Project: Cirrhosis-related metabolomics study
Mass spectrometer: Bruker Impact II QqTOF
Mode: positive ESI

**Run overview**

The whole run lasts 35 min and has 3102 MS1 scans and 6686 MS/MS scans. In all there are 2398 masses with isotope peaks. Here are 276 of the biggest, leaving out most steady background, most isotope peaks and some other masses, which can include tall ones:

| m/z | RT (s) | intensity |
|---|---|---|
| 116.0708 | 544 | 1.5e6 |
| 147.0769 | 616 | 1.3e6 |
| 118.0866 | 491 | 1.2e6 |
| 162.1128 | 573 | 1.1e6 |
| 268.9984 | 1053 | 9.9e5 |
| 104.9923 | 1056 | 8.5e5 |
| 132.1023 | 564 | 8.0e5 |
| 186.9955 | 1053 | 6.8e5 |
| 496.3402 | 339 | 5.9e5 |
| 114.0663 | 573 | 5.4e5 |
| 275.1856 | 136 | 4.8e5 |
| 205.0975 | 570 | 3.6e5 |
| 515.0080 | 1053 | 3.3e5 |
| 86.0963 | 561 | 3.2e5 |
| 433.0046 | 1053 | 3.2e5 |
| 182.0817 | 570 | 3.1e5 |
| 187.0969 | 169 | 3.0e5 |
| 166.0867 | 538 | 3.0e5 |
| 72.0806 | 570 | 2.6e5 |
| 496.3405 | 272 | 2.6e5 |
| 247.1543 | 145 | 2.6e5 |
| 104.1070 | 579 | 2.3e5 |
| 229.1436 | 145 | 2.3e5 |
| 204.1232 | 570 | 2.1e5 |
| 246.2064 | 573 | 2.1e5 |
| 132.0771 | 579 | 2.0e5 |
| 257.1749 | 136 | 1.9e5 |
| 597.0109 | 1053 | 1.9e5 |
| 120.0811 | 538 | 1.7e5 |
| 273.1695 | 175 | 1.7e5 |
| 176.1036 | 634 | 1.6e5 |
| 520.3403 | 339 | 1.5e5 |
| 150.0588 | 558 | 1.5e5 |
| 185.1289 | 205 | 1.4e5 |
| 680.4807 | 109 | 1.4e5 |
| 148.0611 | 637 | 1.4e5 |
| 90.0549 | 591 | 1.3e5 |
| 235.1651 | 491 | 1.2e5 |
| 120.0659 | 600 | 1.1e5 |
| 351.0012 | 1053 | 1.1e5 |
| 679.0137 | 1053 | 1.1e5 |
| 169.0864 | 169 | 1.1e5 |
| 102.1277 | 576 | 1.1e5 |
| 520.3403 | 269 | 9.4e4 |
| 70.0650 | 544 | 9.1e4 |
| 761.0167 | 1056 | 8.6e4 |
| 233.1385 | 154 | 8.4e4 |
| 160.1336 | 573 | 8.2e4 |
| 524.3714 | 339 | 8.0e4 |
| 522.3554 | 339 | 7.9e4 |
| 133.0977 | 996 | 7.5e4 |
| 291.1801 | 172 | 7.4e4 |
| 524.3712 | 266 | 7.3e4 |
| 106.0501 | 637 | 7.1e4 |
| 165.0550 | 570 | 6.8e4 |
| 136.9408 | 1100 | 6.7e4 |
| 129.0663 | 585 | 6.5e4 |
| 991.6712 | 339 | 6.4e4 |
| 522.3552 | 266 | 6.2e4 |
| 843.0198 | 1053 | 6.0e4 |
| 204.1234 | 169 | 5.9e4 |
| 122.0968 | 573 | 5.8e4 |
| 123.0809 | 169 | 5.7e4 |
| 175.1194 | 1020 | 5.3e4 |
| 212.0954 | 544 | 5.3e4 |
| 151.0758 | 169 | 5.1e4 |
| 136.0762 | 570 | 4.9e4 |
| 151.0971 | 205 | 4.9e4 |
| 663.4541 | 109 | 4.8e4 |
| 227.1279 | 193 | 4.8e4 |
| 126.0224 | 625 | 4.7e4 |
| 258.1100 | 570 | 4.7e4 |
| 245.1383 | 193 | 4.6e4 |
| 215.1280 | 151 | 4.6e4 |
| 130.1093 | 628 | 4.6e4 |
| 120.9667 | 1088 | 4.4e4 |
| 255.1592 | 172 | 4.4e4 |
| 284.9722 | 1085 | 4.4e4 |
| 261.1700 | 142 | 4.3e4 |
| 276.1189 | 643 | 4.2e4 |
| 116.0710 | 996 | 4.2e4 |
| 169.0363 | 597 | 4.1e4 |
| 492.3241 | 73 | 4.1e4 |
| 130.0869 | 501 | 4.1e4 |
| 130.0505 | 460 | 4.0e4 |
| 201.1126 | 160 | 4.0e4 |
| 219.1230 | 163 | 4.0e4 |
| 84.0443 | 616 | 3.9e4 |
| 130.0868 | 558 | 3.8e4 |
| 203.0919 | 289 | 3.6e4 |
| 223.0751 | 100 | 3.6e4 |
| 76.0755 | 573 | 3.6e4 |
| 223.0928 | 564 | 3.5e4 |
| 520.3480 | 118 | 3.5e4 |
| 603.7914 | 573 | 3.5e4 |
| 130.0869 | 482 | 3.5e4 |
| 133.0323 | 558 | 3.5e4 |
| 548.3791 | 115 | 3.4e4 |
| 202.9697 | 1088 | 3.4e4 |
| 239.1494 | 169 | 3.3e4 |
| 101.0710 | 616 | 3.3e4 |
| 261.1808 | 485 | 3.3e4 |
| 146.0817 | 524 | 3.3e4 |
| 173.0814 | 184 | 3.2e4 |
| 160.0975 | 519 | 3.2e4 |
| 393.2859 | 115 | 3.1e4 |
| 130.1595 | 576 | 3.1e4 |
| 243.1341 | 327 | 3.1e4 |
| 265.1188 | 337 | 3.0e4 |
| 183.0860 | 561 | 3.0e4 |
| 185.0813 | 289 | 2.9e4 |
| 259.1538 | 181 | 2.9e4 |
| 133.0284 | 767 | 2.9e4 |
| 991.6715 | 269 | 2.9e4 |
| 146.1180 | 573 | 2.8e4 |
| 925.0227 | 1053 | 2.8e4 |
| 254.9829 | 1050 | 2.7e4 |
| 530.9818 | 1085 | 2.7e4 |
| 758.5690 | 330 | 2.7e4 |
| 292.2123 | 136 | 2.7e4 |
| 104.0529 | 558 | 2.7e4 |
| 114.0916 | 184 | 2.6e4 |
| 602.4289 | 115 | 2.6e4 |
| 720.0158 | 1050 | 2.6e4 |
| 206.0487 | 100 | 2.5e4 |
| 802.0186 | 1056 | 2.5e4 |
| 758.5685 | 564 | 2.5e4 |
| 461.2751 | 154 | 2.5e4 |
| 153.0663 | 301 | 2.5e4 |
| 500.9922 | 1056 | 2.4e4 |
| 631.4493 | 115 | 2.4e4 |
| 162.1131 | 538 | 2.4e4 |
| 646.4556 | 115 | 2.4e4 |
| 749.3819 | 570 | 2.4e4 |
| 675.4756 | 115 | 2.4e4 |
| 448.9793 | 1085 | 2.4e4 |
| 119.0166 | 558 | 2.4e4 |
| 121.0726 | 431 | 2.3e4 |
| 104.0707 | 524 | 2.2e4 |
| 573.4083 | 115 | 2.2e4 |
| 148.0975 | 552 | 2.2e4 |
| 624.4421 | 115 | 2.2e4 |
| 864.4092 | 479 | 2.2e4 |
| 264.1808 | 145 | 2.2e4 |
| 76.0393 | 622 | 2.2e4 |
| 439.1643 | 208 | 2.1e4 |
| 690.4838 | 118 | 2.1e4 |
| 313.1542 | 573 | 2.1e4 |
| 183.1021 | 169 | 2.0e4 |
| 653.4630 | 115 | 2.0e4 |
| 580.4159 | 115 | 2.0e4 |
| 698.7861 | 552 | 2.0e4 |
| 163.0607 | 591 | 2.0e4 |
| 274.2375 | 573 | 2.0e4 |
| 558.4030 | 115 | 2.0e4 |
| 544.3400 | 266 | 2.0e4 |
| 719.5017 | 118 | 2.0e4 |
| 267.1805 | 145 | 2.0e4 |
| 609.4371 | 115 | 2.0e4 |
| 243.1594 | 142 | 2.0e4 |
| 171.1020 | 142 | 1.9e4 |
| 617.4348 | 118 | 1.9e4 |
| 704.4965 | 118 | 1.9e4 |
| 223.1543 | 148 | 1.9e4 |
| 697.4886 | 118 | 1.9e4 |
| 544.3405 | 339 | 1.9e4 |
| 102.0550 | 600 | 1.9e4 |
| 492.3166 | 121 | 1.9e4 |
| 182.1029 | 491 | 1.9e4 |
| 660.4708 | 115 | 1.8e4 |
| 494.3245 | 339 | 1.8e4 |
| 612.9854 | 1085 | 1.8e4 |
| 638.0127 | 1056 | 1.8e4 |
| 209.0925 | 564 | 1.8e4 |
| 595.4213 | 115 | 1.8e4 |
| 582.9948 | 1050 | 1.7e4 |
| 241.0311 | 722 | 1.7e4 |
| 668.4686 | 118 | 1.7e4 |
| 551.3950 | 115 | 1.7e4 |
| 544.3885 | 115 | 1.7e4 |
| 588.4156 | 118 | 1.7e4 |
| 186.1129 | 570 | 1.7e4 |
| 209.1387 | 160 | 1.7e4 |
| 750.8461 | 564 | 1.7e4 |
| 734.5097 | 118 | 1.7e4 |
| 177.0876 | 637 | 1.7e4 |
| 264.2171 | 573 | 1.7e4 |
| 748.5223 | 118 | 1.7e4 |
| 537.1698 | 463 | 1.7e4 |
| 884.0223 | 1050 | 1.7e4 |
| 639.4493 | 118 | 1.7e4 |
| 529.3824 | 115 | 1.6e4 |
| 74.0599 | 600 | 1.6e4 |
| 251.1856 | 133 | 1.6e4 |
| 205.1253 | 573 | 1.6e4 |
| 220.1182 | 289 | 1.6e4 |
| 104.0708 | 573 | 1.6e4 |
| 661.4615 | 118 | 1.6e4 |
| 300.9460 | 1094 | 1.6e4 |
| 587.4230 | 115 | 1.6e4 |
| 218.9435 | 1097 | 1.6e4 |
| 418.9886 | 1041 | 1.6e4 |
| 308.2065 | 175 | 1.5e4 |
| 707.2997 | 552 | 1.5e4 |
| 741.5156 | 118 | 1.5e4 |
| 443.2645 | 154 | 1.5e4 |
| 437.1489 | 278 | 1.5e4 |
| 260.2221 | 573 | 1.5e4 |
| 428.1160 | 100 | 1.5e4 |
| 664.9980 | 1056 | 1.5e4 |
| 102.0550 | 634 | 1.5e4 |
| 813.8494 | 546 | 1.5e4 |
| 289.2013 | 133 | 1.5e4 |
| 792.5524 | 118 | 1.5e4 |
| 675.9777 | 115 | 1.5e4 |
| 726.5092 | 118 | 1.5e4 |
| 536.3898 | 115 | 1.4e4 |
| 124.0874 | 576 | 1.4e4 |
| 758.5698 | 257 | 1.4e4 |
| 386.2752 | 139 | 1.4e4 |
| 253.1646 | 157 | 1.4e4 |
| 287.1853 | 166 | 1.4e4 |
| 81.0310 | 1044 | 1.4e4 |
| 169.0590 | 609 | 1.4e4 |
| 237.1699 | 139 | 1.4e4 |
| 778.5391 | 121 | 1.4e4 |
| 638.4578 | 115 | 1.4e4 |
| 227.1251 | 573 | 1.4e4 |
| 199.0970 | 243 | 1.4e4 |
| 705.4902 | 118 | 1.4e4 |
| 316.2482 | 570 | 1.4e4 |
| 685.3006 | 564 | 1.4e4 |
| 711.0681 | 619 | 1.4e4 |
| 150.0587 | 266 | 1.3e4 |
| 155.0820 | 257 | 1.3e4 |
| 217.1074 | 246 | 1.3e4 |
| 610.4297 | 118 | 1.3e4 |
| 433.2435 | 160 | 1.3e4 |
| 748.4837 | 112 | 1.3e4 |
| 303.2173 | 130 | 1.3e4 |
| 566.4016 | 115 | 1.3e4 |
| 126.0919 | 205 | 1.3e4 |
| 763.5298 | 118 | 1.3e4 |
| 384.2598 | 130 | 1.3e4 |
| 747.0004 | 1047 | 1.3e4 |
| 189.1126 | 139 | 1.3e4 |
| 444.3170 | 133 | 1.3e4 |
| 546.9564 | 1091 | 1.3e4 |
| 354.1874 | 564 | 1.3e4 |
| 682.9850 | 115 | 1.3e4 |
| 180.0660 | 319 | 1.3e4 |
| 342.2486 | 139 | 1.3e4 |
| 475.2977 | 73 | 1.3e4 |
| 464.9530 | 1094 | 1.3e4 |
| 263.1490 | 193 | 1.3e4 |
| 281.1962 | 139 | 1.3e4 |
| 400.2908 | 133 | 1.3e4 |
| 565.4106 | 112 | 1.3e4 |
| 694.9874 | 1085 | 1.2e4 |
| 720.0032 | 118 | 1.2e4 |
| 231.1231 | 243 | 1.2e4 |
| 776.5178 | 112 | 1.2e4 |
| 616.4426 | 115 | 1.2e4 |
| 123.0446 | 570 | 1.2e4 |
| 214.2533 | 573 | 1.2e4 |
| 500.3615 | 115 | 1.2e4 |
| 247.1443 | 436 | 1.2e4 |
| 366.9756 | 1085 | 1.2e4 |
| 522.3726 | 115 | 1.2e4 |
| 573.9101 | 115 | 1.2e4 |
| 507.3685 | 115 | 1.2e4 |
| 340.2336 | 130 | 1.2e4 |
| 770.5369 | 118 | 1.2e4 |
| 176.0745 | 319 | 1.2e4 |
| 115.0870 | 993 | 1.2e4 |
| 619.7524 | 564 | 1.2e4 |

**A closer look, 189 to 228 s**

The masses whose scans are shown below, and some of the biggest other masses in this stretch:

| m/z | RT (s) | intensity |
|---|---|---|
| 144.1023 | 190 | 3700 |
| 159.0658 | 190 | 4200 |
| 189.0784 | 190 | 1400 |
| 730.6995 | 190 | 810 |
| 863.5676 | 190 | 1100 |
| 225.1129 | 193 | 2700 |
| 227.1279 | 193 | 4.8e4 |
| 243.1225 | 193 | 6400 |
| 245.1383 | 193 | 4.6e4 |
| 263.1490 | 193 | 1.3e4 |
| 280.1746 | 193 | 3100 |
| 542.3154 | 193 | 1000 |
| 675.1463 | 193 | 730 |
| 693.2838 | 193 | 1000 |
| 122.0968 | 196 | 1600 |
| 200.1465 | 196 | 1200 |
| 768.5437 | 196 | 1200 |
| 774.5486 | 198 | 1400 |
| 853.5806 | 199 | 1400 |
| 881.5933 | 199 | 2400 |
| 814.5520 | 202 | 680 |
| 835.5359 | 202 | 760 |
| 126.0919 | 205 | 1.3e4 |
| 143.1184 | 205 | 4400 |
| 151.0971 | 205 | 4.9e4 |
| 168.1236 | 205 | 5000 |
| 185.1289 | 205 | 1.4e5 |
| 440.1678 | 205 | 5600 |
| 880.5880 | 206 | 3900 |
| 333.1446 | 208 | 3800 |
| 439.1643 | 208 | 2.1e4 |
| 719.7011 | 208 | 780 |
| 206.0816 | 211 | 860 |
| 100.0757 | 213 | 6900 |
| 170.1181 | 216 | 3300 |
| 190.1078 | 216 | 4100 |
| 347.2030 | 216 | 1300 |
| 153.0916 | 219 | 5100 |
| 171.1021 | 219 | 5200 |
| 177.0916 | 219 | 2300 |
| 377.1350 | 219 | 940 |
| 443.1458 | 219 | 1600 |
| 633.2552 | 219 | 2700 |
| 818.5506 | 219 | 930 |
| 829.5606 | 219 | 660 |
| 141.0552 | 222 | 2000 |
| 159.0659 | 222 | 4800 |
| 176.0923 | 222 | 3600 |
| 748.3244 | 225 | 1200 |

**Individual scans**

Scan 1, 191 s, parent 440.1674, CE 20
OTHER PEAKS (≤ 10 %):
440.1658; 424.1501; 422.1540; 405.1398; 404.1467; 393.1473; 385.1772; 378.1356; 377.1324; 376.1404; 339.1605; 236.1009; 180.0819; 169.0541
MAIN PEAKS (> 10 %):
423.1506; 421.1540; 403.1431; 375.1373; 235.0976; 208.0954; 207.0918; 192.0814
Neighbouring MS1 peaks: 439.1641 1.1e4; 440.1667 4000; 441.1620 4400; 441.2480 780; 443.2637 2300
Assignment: Formula candidates: C20H30N3O4S2+ 0.10.

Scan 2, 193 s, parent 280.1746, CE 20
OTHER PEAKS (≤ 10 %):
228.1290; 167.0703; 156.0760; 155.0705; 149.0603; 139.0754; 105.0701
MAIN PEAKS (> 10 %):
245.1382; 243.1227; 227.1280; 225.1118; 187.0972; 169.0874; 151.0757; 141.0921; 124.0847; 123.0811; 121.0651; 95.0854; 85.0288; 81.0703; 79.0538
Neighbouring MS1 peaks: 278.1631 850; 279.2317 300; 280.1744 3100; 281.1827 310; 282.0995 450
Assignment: Ion C12H26NO6+, likely [M+NH4]+ of C12H22O6; structure open. Another ion of the same compound would help confirm this.
Peak formulas, by exact mass: 245.1382 C12H21O5+; 227.1280 C12H19O4+; 187.0972 C9H15O4+; 169.0874 C9H13O3+; 167.0703 C9H11O3+; 151.0757 C9H11O2+; 149.0603 C9H9O2+; 141.0921 C8H13O2+; 139.0754 C8H11O2+; 123.0811 C8H11O+; 121.0651 C8H9O+; 105.0701 C8H9+; 95.0854 C7H11+; 85.0288 C4H5O2+; 81.0703 C6H9+; 79.0538 C6H7+

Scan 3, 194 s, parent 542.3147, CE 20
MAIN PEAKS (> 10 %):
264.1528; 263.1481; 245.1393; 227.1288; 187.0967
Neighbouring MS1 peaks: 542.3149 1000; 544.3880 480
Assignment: Formula candidates: C28H48NO7S+ 0.35.

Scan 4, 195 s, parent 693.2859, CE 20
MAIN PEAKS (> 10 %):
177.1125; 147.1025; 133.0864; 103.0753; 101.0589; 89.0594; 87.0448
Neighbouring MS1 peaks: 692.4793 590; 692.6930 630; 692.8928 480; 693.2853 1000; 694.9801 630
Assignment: Low-mass fragments fit 89.0594 C4H9O2+, 87.0448 C4H7O2+. Possible markers: 89.0594 (polyethylene glycol unit). Formula candidates: C27H49O20+ 0.21. The spectrum may be mixed.

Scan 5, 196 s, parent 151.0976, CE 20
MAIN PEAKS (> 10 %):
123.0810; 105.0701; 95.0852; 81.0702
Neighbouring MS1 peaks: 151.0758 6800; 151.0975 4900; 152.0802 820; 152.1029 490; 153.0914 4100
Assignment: Best ion formula, uncertain: C6H15O4+. Another ion of the same compound would help confirm this. Much of the strong signal is not assigned to this ion. The spectrum may be mixed.

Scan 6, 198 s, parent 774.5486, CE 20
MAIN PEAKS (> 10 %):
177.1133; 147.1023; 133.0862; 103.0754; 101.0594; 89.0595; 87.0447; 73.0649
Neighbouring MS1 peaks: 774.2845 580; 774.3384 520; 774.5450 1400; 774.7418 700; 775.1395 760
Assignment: Low-mass fragments fit 89.0595 C4H9O2+, 87.0447 C4H7O2+. Possible markers: 89.0595 (polyethylene glycol unit). The spectrum may be mixed.

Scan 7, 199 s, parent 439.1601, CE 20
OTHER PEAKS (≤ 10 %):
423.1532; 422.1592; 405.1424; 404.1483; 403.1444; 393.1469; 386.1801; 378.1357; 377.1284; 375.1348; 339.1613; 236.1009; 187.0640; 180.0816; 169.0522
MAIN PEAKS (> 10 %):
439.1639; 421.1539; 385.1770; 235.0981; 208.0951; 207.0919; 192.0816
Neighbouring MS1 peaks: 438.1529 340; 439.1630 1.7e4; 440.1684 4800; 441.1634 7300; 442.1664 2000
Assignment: Ion C22H24ClN6O2+, likely [M+H]+ of C22H23ClN6O2; structure open. Class: Azoles.
Structure candidates for C22H23ClN6O2 [M+H]+, most likely first: CC(O)CCc1nc(Cl)c(CO)n1Cc1ccc(-c2ccccc2-c2nn[nH]n2)cc1, p=6%; CCCC(O)c1nc(Cl)c(CO)n1Cc1ccc(-c2ccccc2-c2nn[nH]n2)cc1, p=4%; something else, p=90%
Peak formulas, by exact mass: 439.1639 C22H24ClN6O2+ precursor; 421.1539 C22H22ClN6O+; 403.1444 C22H20ClN6+; 385.1770 C22H21N6O+; 377.1284 C20H18ClN6+; 192.0816 C14H10N+

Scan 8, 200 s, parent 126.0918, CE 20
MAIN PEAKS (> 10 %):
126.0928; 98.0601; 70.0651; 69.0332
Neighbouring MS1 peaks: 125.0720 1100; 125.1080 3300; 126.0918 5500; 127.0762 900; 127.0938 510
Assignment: Ion formula C7H12NO+; adduct and structure open. Possibly formed in the source.
Peak formulas, by exact mass: 126.0928 C7H12NO+ precursor; 98.0601 C5H8NO+; 70.0651 C4H8N+; 69.0332 C4H5O+

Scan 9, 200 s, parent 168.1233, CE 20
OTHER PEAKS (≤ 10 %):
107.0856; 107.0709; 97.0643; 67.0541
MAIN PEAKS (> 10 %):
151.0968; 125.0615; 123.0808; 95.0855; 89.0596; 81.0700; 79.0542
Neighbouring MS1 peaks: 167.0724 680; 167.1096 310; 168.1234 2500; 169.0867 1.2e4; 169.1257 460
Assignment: Likely Triethylene glycol, OCCOCCOCCO (C6H14O4, [M+NH4]+). Class: Organooxygen compounds.
Structure candidates for C6H14O4 [M+NH4]+, most likely first: Triethylene glycol, OCCOCCOCCO, p=78%; something else, p=22%
Peak formulas, by exact mass: 151.0968 C6H15O4+; 107.0709 C4H11O3+ (piece *OCCOCCO); 97.0643 C6H9O+; 89.0596 C4H9O2+ (piece *CCOCCO); 79.0542 C6H7+; 67.0541 C5H7+

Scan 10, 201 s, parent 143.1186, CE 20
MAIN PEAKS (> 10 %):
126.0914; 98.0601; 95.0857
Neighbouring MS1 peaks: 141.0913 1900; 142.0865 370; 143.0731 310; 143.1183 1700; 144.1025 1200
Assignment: Ion C7H15N2O+, likely [M+H]+ of C7H14N2O; structure open.
Structure candidates for C7H14N2O [M+H]+, most likely first: N-(3-aminopropyl)cyclopropanecarboxamide, NCCCNC(=O)C1CC1, p=7%; 1-(3-aminopropyl)pyrrolidin-2-one, NCCCN1CCCC1=O, p=6%; something else, p=87%
Peak formulas, by exact mass: 126.0914 C7H12NO+; 98.0601 C5H8NO+

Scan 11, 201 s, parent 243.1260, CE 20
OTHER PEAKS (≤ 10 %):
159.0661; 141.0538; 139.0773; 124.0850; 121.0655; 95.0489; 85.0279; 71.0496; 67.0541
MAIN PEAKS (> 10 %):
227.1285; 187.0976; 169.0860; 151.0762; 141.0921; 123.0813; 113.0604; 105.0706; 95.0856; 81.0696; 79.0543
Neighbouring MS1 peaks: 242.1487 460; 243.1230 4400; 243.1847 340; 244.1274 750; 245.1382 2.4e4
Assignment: Ion formula C12H19O5+; adduct and structure open.
Peak formulas, by exact mass: 187.0976 C9H15O4+; 169.0860 C9H13O3+; 159.0661 C7H11O4+; 151.0762 C9H11O2+; 141.0921 C8H13O2+; 141.0538 C7H9O3+; 139.0773 C8H11O2+; 123.0813 C8H11O+; 121.0655 C8H9O+; 113.0604 C6H9O2+; 105.0706 C8H9+; 95.0856 C7H11+; 95.0489 C6H7O+; 85.0279 C4H5O2+; 81.0696 C6H9+; 79.0543 C6H7+; 71.0496 C4H7O+; 67.0541 C5H7+

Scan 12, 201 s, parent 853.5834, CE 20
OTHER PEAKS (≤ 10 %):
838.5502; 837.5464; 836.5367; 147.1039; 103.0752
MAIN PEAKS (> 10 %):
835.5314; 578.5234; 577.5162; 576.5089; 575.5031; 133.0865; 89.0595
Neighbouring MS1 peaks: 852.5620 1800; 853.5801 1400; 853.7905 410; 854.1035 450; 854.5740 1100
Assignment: Best ion formula, uncertain: C49H82NaO10+. Another ion of the same compound would help confirm this.
Peak formulas, by exact mass: 837.5464 C48H78NaO10+; 103.0752 C5H11O2+

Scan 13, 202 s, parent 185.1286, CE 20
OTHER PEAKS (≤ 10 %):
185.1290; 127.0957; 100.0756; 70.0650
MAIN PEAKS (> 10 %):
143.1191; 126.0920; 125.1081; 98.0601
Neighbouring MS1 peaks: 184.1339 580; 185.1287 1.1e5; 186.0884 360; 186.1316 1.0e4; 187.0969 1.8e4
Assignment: Likely N-[3-(2-oxopyrrolidin-1-yl)propyl]acetamide, CC(=O)NCCCN1CCCC1=O (C9H16N2O2, [M+H]+). Class: Pyrrolidines.
Structure candidates for C9H16N2O2 [M+H]+, most likely first: N-[3-(2-oxopyrrolidin-1-yl)propyl]acetamide, CC(=O)NCCCN1CCCC1=O, p=78%; something else, p=22%
Peak formulas, by exact mass: 185.1290 C9H17N2O2+ precursor; 143.1191 C7H15N2O+; 126.0920 C7H12NO+ (piece *CCCN1CCCC1=O); 125.1081 C7H13N2+; 100.0756 C5H10NO+; 98.0601 C5H8NO+

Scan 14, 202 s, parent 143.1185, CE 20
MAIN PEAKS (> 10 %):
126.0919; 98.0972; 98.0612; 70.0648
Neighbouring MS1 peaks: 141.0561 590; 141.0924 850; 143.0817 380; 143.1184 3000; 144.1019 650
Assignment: Appears at about the same time as scan 13, which has this ion among its fragments, so it may be a piece broken off in the ion source. Going by this scan only: Likely 1-(3-aminopropyl)pyrrolidin-2-one, NCCCN1CCCC1=O (C7H14N2O, [M+H]+). Class: Pyrrolidines.
Structure candidates for C7H14N2O [M+H]+, most likely first: 1-(3-aminopropyl)pyrrolidin-2-one, NCCCN1CCCC1=O, p=76%; something else, p=24%
Peak formulas, by exact mass: 126.0919 C7H12NO+; 98.0972 C6H12N+; 98.0612 C5H8NO+; 70.0648 C4H8N+ pyrrolinium (proline/pyrrolidine immonium)

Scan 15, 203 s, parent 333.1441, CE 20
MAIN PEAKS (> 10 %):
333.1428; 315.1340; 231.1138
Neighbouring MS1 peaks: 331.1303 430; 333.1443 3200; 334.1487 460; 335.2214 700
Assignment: Best ion formula, uncertain: C17H21N2O5+. This scan alone may not settle the call.
Peak formulas, by exact mass: 333.1428 C17H21N2O5+ precursor; 315.1340 C17H19N2O4+; 231.1138 C13H15N2O2+

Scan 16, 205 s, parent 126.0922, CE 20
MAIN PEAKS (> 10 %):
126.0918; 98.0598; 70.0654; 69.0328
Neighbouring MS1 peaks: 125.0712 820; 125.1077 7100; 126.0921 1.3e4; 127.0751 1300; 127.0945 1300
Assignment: Appears at about the same time as scan 13, which has this ion among its fragments, so it may be a piece formed before the scan. From this scan alone: Ion formula C7H12NO+; adduct and structure open. Possibly formed in the source.
Peak formulas, by exact mass: 126.0918 C7H12NO+ precursor; 98.0598 C5H8NO+; 70.0654 C4H8N+; 69.0328 C4H5O+

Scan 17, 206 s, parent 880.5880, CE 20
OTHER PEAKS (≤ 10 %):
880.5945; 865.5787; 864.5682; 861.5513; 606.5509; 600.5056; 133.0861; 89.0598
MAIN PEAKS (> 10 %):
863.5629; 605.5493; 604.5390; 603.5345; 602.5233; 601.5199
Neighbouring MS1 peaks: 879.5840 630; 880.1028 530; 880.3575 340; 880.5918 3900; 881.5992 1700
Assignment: Level 4: C45H87NO13P+.
Peak formulas, by exact mass: 880.5945 C45H87NO13P+ precursor; 863.5629 C45H84O13P+; 603.5345 C39H71O4+; 601.5199 C39H69O4+

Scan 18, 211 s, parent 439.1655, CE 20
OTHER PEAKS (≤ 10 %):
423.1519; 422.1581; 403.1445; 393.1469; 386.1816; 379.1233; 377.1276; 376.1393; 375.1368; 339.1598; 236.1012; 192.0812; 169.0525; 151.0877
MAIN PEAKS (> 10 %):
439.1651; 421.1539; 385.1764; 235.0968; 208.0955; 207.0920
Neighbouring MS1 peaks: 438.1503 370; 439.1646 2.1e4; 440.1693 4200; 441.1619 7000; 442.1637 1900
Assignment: Ion C22H24ClN6O2+, likely [M+H]+ of C22H23ClN6O2; structure open. Class: Azoles.
Structure candidates for C22H23ClN6O2 [M+H]+, most likely first: CC(O)CCc1nc(Cl)c(CO)n1Cc1ccc(-c2ccccc2-c2nn[nH]n2)cc1, p=6%; CCCC(O)c1nc(Cl)c(CO)n1Cc1ccc(-c2ccccc2-c2nn[nH]n2)cc1, p=4%; something else, p=90%
Peak formulas, by exact mass: 439.1651 C22H24ClN6O2+ precursor; 421.1539 C22H22ClN6O+; 403.1445 C22H20ClN6+; 385.1764 C22H21N6O+; 377.1276 C20H18ClN6+; 192.0812 C14H10N+

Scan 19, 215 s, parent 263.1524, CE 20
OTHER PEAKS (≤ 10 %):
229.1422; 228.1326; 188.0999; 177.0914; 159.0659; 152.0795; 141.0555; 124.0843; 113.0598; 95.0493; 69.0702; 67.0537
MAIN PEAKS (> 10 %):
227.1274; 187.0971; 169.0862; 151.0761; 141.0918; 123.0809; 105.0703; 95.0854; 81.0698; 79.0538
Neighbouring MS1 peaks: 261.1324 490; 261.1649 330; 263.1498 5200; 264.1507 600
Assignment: This mass peaks at the same time as that of scan 2, and the two masses fit one molecule, C12H22O6, as [M+NH4]+ there and [M+H]+ here. That would make the ion C12H23O6+.
Peak formulas, by exact mass: 227.1274 C12H19O4+; 187.0971 C9H15O4+; 169.0862 C9H13O3+; 151.0761 C9H11O2+; 141.0918 C8H13O2+; 123.0809 C8H11O+; 113.0598 C6H9O2+; 105.0703 C8H9+; 95.0854 C7H11+; 81.0698 C6H9+; 79.0538 C6H7+

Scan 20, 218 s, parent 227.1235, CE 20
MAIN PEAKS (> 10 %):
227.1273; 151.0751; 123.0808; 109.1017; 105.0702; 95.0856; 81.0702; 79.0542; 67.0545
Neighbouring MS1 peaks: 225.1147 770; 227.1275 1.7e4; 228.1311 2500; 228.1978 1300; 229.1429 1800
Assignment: This mass peaks at the same time as that of scan 2, and together they fit one molecule, C12H22O6, as [M+NH4]+ there and [M+H-2H2O]+ here. Going by this scan only: Low-mass fragments fit 109.1017 C8H13+. Formula candidates: C11H19N2OS+ 0.08.

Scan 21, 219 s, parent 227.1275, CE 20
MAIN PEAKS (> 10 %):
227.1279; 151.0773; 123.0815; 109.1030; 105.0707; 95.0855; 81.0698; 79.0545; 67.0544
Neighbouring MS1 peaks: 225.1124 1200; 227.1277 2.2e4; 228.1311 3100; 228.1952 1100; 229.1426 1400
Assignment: This mass peaks at the same time as that of scan 2, and together they fit one molecule, C12H22O6, as [M+NH4]+ there and [M+H-2H2O]+ here. The ion is then C12H19O4+.
Peak formulas, by exact mass: 227.1279 C12H19O4+ precursor; 151.0773 C9H11O2+; 123.0815 C8H11O+; 109.1030 C8H13+; 105.0707 C8H9+; 95.0855 C7H11+; 81.0698 C6H9+; 79.0545 C6H7+; 67.0544 C5H7+

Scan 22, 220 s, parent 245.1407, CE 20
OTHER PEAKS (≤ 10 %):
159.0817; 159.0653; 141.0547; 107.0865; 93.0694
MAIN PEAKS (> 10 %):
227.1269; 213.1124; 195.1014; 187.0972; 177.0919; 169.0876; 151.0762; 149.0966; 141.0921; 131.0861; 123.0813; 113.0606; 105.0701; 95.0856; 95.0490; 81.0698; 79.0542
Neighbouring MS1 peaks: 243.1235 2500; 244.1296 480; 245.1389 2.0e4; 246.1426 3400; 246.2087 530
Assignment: This mass peaks at the same time as that of scan 2, and together they fit one molecule, C12H22O6, as [M+NH4]+ there and [M+H-H2O]+ here. That would make the ion C12H21O5+.
Peak formulas, by exact mass: 227.1269 C12H19O4+; 213.1124 C11H17O4+; 195.1014 C11H15O3+; 187.0972 C9H15O4+; 177.0919 C11H13O2+; 169.0876 C9H13O3+; 159.0817 C11H11O+; 159.0653 C7H11O4+; 151.0762 C9H11O2+; 149.0966 C10H13O+; 141.0921 C8H13O2+; 141.0547 C7H9O3+; 131.0861 C10H11+; 123.0813 C8H11O+; 113.0606 C6H9O2+; 107.0865 C8H11+; 105.0701 C8H9+; 95.0856 C7H11+; 95.0490 C6H7O+; 93.0694 C7H9+; 81.0698 C6H9+; 79.0542 C6H7+

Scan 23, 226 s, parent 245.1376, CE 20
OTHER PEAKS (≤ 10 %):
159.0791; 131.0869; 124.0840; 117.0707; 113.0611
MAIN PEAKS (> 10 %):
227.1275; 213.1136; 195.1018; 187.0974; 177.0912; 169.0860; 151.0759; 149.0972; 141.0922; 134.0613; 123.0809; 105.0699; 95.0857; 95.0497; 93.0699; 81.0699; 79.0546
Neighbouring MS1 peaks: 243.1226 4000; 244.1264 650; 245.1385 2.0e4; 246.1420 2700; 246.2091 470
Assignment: This mass peaks at the same time as that of scan 2, and the two masses fit one molecule, C12H22O6, as [M+NH4]+ there and [M+H-H2O]+ here. That would make the ion C12H21O5+.
Peak formulas, by exact mass: 227.1275 C12H19O4+; 213.1136 C11H17O4+; 195.1018 C11H15O3+; 187.0974 C9H15O4+; 177.0912 C11H13O2+; 169.0860 C9H13O3+; 151.0759 C9H11O2+; 149.0972 C10H13O+; 141.0922 C8H13O2+; 131.0869 C10H11+; 123.0809 C8H11O+; 117.0707 C9H9+; 113.0611 C6H9O2+; 105.0699 C8H9+; 95.0857 C7H11+; 95.0497 C6H7O+; 93.0699 C7H9+; 81.0699 C6H9+; 79.0546 C6H7+

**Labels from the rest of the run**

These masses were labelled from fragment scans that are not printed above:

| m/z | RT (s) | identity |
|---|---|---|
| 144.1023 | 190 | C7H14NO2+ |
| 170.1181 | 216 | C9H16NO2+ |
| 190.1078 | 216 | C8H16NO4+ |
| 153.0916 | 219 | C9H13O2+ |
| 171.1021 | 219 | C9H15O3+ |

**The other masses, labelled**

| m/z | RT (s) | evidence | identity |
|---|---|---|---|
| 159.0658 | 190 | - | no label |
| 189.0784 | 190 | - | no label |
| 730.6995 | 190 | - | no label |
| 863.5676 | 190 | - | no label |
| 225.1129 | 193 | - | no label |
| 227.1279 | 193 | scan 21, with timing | probably [M+H-2H2O]+ of the molecule that gives 263.1490 (C12H22O6) |
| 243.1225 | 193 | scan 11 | C12H19O5+, in a PEG-type series, so probably a contaminant |
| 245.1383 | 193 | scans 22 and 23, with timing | probably [M+H-H2O]+ of the molecule that gives 263.1490 (C12H22O6) |
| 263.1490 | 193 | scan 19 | probably C12H22O6 [M+H]+ |
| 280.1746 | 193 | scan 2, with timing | probably [M+NH4]+ of the molecule that gives 263.1490 (C12H22O6) |
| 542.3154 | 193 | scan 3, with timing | probably [2M+NH4]+ of the molecule that gives 263.1490 (C12H22O6) |
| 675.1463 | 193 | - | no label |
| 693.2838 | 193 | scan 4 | no label |
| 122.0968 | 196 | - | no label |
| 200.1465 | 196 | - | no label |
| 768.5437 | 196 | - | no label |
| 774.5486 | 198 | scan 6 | no label |
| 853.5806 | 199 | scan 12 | tentatively C49H82NaO10+ |
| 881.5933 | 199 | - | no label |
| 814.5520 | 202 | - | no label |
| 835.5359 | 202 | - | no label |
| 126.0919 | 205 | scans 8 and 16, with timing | C7H12NO+, probably an in-source fragment of the molecule that gives 185.1289 (likely N-[3-(2-oxopyrrolidin-1-yl)propyl]acetamide) |
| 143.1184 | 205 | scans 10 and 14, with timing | likely 1-(3-aminopropyl)pyrrolidin-2-one, C7H14N2O [M+H]+, though it may just be an in-source fragment of the molecule that gives 185.1289 (likely N-[3-(2-oxopyrrolidin-1-yl)propyl]acetamide) |
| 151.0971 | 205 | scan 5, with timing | probably [M+H]+ of the molecule that gives 168.1236 (likely Triethylene glycol), usually a lab contaminant |
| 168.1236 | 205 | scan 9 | likely Triethylene glycol, C6H14O4 [M+NH4]+, usually a lab contaminant |
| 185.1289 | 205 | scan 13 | likely N-[3-(2-oxopyrrolidin-1-yl)propyl]acetamide, C9H16N2O2 [M+H]+ |
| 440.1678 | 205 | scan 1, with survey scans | probably an isotope peak of 439.1643 |
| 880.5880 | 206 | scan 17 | C45H87NO13P+ |
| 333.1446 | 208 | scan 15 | tentatively C17H21N2O5+ |
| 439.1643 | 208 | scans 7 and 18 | probably C22H23ClN6O2 [M+H]+ |
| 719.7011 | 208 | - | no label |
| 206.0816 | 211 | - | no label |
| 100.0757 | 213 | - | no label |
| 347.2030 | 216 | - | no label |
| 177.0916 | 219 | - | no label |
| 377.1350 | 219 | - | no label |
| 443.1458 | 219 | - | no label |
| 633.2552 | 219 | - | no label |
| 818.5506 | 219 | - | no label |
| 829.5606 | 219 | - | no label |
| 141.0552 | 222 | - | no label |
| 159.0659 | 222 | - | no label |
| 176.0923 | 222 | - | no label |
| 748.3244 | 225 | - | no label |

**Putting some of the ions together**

- At 193 s, 5 masses probably come from one molecule, C12H22O6: 263.1490 [M+H]+, 280.1746 [M+NH4]+, 245.1383 [M+H-H2O]+, 227.1279 [M+H-2H2O]+ and 542.3154 [2M+NH4]+.
- At 205 s, 2 masses probably come from one molecule, likely N-[3-(2-oxopyrrolidin-1-yl)propyl]acetamide (C9H16N2O2): 185.1289 [M+H]+ and 126.0919 fragment.
- At 205 s, 2 masses probably come from one molecule, likely Triethylene glycol (C6H14O4), usually a lab contaminant: 168.1236 [M+NH4]+ and 151.0971 [M+H]+.